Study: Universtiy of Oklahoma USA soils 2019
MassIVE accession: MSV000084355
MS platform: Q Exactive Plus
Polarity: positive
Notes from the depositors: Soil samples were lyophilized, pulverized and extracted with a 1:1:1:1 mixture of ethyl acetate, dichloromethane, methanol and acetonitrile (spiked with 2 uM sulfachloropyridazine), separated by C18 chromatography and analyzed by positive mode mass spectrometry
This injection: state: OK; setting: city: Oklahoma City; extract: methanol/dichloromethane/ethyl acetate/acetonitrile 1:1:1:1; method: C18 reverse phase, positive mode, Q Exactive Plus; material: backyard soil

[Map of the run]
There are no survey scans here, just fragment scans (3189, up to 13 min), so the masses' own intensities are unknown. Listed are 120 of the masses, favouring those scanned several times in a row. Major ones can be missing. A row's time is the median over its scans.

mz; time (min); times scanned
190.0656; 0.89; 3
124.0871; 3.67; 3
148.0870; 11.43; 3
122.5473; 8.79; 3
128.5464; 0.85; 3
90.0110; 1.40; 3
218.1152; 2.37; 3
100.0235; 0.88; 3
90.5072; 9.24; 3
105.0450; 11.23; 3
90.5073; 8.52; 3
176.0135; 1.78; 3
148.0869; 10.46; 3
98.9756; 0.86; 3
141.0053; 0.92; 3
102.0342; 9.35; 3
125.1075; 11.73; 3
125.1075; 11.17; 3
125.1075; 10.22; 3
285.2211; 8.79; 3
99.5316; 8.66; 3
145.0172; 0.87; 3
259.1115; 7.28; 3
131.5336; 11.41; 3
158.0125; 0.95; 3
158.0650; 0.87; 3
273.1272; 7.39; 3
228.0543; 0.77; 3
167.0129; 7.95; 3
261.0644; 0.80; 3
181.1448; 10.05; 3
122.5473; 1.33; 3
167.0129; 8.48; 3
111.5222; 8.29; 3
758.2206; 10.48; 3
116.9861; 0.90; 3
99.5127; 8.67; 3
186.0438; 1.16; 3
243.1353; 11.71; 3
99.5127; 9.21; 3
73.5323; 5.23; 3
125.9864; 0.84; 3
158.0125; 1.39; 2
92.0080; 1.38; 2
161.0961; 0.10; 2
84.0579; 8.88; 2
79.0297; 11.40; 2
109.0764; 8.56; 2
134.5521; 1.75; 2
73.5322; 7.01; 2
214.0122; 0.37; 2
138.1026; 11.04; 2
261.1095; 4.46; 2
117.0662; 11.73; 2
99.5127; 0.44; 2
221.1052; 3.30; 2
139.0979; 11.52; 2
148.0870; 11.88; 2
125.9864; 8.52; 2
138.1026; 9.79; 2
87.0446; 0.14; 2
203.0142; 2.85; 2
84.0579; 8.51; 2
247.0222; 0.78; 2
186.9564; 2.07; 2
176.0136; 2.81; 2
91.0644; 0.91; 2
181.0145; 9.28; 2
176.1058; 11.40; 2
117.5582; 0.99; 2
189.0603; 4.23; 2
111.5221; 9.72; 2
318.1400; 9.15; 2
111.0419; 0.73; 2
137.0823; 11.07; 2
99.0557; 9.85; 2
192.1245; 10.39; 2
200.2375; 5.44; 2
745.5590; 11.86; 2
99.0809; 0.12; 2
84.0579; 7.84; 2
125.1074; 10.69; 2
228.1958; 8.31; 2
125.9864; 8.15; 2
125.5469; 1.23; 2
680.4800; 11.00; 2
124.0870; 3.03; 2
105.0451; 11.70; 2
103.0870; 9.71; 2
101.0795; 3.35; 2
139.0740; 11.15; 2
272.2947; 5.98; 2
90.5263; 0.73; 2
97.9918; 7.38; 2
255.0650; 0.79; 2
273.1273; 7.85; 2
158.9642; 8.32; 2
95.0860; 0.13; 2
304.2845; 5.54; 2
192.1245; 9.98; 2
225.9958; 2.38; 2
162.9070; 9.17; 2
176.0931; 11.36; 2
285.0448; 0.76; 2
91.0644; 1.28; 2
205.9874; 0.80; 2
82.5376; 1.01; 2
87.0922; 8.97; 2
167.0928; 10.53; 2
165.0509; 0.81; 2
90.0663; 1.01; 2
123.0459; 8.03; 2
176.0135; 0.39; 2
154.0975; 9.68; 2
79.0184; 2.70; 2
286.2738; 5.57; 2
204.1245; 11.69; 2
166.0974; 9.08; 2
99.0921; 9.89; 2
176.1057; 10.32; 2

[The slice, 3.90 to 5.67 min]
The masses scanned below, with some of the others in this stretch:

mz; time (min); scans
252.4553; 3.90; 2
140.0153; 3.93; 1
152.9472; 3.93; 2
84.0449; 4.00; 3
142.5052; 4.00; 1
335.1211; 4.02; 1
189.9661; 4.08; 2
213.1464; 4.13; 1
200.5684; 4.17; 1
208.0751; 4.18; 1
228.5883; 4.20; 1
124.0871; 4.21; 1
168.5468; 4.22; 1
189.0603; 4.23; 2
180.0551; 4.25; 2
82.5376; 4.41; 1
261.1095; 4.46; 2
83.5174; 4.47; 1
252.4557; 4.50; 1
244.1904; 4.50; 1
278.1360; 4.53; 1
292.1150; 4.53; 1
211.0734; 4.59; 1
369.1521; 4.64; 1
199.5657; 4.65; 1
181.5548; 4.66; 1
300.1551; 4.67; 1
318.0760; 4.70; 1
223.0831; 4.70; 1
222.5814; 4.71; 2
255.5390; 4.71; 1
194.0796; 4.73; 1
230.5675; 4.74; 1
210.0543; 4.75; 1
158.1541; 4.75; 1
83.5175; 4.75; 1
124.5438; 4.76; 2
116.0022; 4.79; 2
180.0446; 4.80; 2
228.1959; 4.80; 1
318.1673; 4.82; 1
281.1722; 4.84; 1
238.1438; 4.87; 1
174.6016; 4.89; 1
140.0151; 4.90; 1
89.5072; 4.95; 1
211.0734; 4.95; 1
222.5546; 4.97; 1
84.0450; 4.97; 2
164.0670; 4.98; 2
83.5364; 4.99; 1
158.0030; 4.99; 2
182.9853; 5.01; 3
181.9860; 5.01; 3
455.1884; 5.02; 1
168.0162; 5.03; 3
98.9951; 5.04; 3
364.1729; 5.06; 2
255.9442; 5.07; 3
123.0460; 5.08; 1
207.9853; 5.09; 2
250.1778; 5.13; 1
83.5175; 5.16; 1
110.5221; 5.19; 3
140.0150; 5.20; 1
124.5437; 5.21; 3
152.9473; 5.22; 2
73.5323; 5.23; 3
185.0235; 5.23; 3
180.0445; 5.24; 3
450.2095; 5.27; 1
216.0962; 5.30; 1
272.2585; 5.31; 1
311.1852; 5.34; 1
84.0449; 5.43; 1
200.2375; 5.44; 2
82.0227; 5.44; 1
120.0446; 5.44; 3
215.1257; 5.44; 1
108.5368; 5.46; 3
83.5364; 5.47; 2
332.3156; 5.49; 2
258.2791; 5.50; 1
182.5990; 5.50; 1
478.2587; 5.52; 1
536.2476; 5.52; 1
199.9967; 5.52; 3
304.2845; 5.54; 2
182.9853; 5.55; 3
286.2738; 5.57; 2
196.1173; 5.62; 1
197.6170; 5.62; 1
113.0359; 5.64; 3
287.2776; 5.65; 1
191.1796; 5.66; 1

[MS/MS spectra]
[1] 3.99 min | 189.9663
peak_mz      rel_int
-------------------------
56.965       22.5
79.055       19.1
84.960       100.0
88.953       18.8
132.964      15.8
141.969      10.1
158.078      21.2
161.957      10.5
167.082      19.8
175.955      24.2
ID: Reads as inorganic or metal-containing ion. Estimated probability 0.80.

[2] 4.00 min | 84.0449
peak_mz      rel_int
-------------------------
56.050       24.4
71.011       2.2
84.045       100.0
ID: The ion is C4H6NO+. A better scan would help confirm this. Estimated probability 0.98.
Fragment ions: 56.050 C3H6N+ (CO lost); 84.045 C4H6NO+ (precursor)

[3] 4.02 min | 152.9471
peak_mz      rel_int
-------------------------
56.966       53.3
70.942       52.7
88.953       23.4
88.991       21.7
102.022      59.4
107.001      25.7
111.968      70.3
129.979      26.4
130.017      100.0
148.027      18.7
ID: No formula scored well. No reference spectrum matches.

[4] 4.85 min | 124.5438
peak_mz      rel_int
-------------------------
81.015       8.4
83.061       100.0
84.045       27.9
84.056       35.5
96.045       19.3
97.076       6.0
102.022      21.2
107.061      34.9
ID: No formula scored well. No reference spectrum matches.

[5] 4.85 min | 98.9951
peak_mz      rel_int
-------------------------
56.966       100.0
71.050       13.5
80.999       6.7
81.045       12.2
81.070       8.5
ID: Reads as inorganic or metal-containing ion. A better scan would help confirm this. Estimated probability 0.78.

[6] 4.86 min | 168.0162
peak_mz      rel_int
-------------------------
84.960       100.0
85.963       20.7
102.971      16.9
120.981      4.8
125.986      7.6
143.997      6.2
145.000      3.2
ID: Reads as inorganic or metal-containing ion. Estimated probability 0.80.

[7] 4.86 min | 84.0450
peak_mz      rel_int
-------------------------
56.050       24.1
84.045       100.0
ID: Likely formula C4H5NO ([M+H]+, ion C4H6NO+). Estimated probability 0.80.
Fragment ions: 56.050 C3H6N+ (CO lost); 84.045 C4H6NO+ (precursor)

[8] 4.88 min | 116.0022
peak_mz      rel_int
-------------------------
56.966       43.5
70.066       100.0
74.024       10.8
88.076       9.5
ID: No formula scored well. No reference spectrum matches.

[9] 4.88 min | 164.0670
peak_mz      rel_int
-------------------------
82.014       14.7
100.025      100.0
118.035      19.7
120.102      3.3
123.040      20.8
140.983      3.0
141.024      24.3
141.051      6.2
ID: Probably not a sample metabolite as such: magnesium adduct ion, MgC6H10N3O+. Estimated probability 0.56.

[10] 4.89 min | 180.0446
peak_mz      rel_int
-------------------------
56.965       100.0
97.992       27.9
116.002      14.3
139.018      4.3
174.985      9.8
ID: Probably not a sample metabolite as such: calcium adduct ion, CaC6H10N3O+. Estimated probability 0.59.

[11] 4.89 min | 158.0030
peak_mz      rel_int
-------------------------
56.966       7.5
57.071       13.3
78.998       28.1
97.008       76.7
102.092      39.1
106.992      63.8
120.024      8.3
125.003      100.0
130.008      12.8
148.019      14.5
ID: Neutral losses: CO to 130.008. No formula scored well. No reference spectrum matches.

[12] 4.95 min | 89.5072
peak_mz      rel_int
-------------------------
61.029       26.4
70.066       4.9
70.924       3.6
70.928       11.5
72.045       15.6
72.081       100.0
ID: No formula scored well. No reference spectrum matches.

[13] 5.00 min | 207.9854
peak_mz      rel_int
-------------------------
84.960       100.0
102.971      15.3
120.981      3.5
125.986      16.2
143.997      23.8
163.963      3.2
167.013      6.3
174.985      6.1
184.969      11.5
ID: Reads as inorganic or metal-containing ion. Estimated probability 0.80.

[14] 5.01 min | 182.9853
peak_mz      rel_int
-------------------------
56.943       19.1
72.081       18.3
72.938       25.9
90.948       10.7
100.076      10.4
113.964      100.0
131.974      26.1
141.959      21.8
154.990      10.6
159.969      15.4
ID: Reads as inorganic or metal-containing ion. Estimated probability 0.80.

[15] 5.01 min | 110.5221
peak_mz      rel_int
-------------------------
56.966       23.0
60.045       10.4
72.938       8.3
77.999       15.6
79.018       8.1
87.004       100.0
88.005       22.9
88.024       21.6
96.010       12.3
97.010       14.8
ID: No formula scored well. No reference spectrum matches.

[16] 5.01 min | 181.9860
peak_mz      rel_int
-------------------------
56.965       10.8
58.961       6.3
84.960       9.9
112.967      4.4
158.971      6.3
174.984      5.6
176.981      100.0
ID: Reads as inorganic or metal-containing ion. Estimated probability 0.80.

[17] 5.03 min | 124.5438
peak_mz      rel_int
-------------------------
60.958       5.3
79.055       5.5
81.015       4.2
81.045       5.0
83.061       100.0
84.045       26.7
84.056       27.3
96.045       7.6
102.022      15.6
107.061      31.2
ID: No formula scored well. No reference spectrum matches.

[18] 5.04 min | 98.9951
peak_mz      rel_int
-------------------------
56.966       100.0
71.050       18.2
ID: Reads as inorganic or metal-containing ion. A better scan would help confirm this. Estimated probability 0.78.

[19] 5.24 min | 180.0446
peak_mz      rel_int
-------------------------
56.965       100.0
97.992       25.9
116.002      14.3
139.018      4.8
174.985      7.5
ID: Probably not a sample metabolite as such: calcium adduct ion, CaC6H10N3O+. Estimated probability 0.59.

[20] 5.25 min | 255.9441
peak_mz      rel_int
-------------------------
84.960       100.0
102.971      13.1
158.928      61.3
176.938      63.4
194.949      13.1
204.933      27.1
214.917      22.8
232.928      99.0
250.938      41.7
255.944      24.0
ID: Reads as inorganic or metal-containing ion. Estimated probability 0.80.

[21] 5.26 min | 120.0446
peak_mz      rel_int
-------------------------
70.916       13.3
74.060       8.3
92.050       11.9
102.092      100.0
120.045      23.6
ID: Best ion formula, uncertain: C7H6NO+. The call may need more than this one scan.

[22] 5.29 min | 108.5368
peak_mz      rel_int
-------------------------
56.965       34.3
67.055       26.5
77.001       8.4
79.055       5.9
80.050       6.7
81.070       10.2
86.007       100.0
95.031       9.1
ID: No formula scored well. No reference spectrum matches.

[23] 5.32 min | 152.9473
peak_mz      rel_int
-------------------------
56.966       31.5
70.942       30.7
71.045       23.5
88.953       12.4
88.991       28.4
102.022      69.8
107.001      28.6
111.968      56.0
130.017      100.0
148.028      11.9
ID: No formula scored well. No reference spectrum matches.

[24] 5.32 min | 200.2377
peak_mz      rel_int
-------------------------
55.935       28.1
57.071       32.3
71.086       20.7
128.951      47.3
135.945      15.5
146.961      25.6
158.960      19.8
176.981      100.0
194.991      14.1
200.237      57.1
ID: Best ion formula, uncertain: C13H30N+. The call may need more than this one scan. Much of the strong signal is not assigned to this ion.

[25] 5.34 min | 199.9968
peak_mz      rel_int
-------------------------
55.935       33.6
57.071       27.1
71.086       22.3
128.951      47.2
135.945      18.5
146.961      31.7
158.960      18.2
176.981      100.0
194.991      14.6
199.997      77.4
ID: Reads as inorganic or metal-containing ion. Estimated probability 0.80.

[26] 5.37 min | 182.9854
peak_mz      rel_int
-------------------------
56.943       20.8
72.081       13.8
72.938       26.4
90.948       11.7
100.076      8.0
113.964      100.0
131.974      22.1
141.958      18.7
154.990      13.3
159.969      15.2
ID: Reads as inorganic or metal-containing ion. Estimated probability 0.80.

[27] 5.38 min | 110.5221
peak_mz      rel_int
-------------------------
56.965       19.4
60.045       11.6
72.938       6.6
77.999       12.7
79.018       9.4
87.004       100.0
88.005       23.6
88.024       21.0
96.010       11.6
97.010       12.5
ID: No formula scored well. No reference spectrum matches.

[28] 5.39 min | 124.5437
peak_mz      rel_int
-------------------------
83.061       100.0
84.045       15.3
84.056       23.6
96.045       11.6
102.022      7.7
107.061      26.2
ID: No formula scored well. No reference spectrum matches.

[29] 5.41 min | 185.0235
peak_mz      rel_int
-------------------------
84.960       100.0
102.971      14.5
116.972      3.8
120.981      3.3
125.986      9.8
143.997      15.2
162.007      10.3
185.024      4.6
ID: Probably not a sample metabolite as such: calcium adduct ion, CaC5H9N2O3+. Estimated probability 0.93.

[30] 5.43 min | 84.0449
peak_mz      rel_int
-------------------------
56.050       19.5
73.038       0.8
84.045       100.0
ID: Likely formula C4H5NO ([M+H]+, ion C4H6NO+). A better scan would help confirm this. Estimated probability 0.75.
Fragment ions: 56.050 C3H6N+ (CO lost); 84.045 C4H6NO+ (precursor)

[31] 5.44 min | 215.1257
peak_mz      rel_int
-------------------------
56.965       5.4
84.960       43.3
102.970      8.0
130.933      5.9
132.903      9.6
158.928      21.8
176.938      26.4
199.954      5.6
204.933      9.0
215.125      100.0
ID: Reads as inorganic or metal-containing ion. Estimated probability 0.80.

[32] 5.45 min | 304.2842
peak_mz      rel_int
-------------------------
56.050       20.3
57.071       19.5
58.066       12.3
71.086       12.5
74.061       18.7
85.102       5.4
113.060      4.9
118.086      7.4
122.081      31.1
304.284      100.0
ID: Likely formula C17H37NO3 ([M+H]+, ion C17H38NO3+). Estimated probability 0.83. Class: Organonitrogen compounds.
Ranked candidates for C17H37NO3 [M+H]+: N,N-bis(2-hydroxyethyl)tridecan-1-amine oxide, CCCCCCCCCCCCC[N+]([O-])(CCO)CCO, p=0.49; none of these, p=0.51
Fragment ions: 56.050 C3H6N+; 57.071 C4H9+; 58.066 C3H8N+; 71.086 C5H11+; 74.061 C3H8NO+; 85.102 C6H13+; 113.060 C6H9O2+; 118.086 C5H12NO2+; 122.081 C4H12NO3+; 304.284 C17H38NO3+ (precursor)

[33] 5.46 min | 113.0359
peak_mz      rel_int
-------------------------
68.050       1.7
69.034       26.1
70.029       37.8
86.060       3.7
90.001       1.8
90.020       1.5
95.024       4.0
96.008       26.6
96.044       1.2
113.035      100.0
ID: [M+H]+ of C4H4N2O2; best candidate, uncertain: Uracil, O=c1cc[nH]c(=O)[nH]1. Estimated probability 0.52.
Ranked candidates for C4H4N2O2 [M+H]+: Uracil, O=c1cc[nH]c(=O)[nH]1, p=0.52; none of these, p=0.48
Fragment ions: 70.029 C3H4NO+ (HNCO lost); 95.024 C4H3N2O+ (H2O lost); 96.008 C4H2NO2+ (NH3 lost); 113.035 C4H5N2O2+ (precursor)

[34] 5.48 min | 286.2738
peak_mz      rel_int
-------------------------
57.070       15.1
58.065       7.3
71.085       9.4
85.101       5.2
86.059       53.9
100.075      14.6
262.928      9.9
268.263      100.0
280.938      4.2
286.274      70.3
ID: Likely formula C17H35NO2 ([M+H]+, ion C17H36NO2+). Estimated probability 0.89.
Fragment ions: 57.070 C4H9+; 58.065 C3H8N+; 71.085 C5H11+; 85.101 C6H13+; 86.059 C4H8NO+; 268.263 C17H34NO+ (H2O lost); 286.274 C17H36NO2+ (precursor)

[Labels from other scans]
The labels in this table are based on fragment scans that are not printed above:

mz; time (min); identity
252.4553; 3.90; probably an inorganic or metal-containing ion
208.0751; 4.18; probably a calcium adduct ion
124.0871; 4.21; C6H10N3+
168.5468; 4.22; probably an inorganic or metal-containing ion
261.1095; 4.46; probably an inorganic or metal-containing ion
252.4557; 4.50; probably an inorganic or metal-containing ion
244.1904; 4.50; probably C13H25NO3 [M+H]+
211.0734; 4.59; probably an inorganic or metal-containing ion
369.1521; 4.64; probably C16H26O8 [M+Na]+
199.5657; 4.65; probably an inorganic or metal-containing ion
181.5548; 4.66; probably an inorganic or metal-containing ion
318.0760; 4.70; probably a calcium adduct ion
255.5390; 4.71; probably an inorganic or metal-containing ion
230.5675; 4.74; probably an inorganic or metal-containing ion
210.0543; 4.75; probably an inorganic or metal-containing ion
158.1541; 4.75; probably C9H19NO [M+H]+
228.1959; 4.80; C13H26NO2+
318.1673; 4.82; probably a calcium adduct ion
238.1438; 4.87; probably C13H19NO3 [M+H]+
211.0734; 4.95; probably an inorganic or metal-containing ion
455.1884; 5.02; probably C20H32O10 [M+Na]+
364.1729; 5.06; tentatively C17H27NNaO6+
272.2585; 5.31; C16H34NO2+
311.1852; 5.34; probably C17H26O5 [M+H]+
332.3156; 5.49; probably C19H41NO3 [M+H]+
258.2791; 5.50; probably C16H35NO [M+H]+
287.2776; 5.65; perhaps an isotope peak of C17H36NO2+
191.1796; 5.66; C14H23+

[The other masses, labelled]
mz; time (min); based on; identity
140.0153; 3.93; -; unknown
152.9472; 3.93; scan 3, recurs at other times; unknown (perhaps background, or a peak's tail)
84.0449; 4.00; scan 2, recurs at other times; probably C4H6NO+ (perhaps background, or a peak's tail)
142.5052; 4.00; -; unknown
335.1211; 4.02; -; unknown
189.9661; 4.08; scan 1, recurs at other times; probably an inorganic or metal-containing ion (perhaps background, or a peak's tail)
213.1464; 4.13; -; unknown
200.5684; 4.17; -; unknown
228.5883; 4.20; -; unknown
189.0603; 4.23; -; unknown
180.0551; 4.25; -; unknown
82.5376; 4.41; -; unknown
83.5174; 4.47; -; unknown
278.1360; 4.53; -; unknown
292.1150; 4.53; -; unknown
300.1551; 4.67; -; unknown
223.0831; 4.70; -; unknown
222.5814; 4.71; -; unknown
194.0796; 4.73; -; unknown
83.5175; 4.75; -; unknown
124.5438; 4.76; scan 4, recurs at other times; unknown (perhaps background, or a peak's tail)
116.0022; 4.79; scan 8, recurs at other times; unknown (perhaps background, or a peak's tail)
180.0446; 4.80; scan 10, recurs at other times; probably a calcium adduct ion (perhaps background, or a peak's tail)
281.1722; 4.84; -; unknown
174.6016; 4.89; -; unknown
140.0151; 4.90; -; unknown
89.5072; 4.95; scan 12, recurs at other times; unknown (perhaps background, or a peak's tail)
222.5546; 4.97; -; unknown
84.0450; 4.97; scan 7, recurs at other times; probably C4H5NO [M+H]+ (perhaps background, or a peak's tail)
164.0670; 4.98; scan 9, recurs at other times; probably a magnesium adduct ion (perhaps background, or a peak's tail)
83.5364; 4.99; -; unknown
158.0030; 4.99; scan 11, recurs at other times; unknown (perhaps background, or a peak's tail)
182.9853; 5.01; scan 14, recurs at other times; probably an inorganic or metal-containing ion (perhaps background, or a peak's tail)
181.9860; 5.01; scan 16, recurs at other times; probably an inorganic or metal-containing ion (perhaps background, or a peak's tail)
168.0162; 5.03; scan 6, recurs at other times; probably an inorganic or metal-containing ion (perhaps background, or a peak's tail)
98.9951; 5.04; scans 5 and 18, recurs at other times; probably an inorganic or metal-containing ion (perhaps background, or a peak's tail)
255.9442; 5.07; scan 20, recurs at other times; probably an inorganic or metal-containing ion (perhaps background, or a peak's tail)
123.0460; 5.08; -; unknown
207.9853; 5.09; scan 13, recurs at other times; probably an inorganic or metal-containing ion (perhaps background, or a peak's tail)
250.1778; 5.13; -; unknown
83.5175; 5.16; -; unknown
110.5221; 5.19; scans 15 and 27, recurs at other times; unknown (perhaps background, or a peak's tail)
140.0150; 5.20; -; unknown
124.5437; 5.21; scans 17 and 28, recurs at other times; unknown (perhaps background, or a peak's tail)
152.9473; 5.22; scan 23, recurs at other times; unknown (perhaps background, or a peak's tail)
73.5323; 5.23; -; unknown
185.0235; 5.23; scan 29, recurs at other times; probably a calcium adduct ion (perhaps background, or a peak's tail)
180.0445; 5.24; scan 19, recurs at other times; probably a calcium adduct ion (perhaps background, or a peak's tail)
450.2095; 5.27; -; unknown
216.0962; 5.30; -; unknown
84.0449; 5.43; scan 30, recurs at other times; probably C4H5NO [M+H]+ (perhaps background, or a peak's tail)
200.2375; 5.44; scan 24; tentatively C13H30N+ (the spectrum may be mixed)
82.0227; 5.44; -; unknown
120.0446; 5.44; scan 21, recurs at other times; tentatively C7H6NO+ (perhaps background, or a peak's tail)
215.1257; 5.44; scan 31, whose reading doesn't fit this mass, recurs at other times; unknown (perhaps background, or a peak's tail)
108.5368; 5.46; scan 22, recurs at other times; unknown (perhaps background, or a peak's tail)
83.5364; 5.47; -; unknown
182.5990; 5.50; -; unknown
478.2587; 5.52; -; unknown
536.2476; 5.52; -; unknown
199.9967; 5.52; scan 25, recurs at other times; probably an inorganic or metal-containing ion (perhaps background, or a peak's tail)
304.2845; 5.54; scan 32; probably C17H37NO3 [M+H]+
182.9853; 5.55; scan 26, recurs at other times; probably an inorganic or metal-containing ion (perhaps background, or a peak's tail)
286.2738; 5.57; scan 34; probably C17H35NO2 [M+H]+
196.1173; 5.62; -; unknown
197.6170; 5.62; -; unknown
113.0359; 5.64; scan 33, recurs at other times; tentatively Uracil, C4H4N2O2 [M+H]+ (perhaps background, or a peak's tail)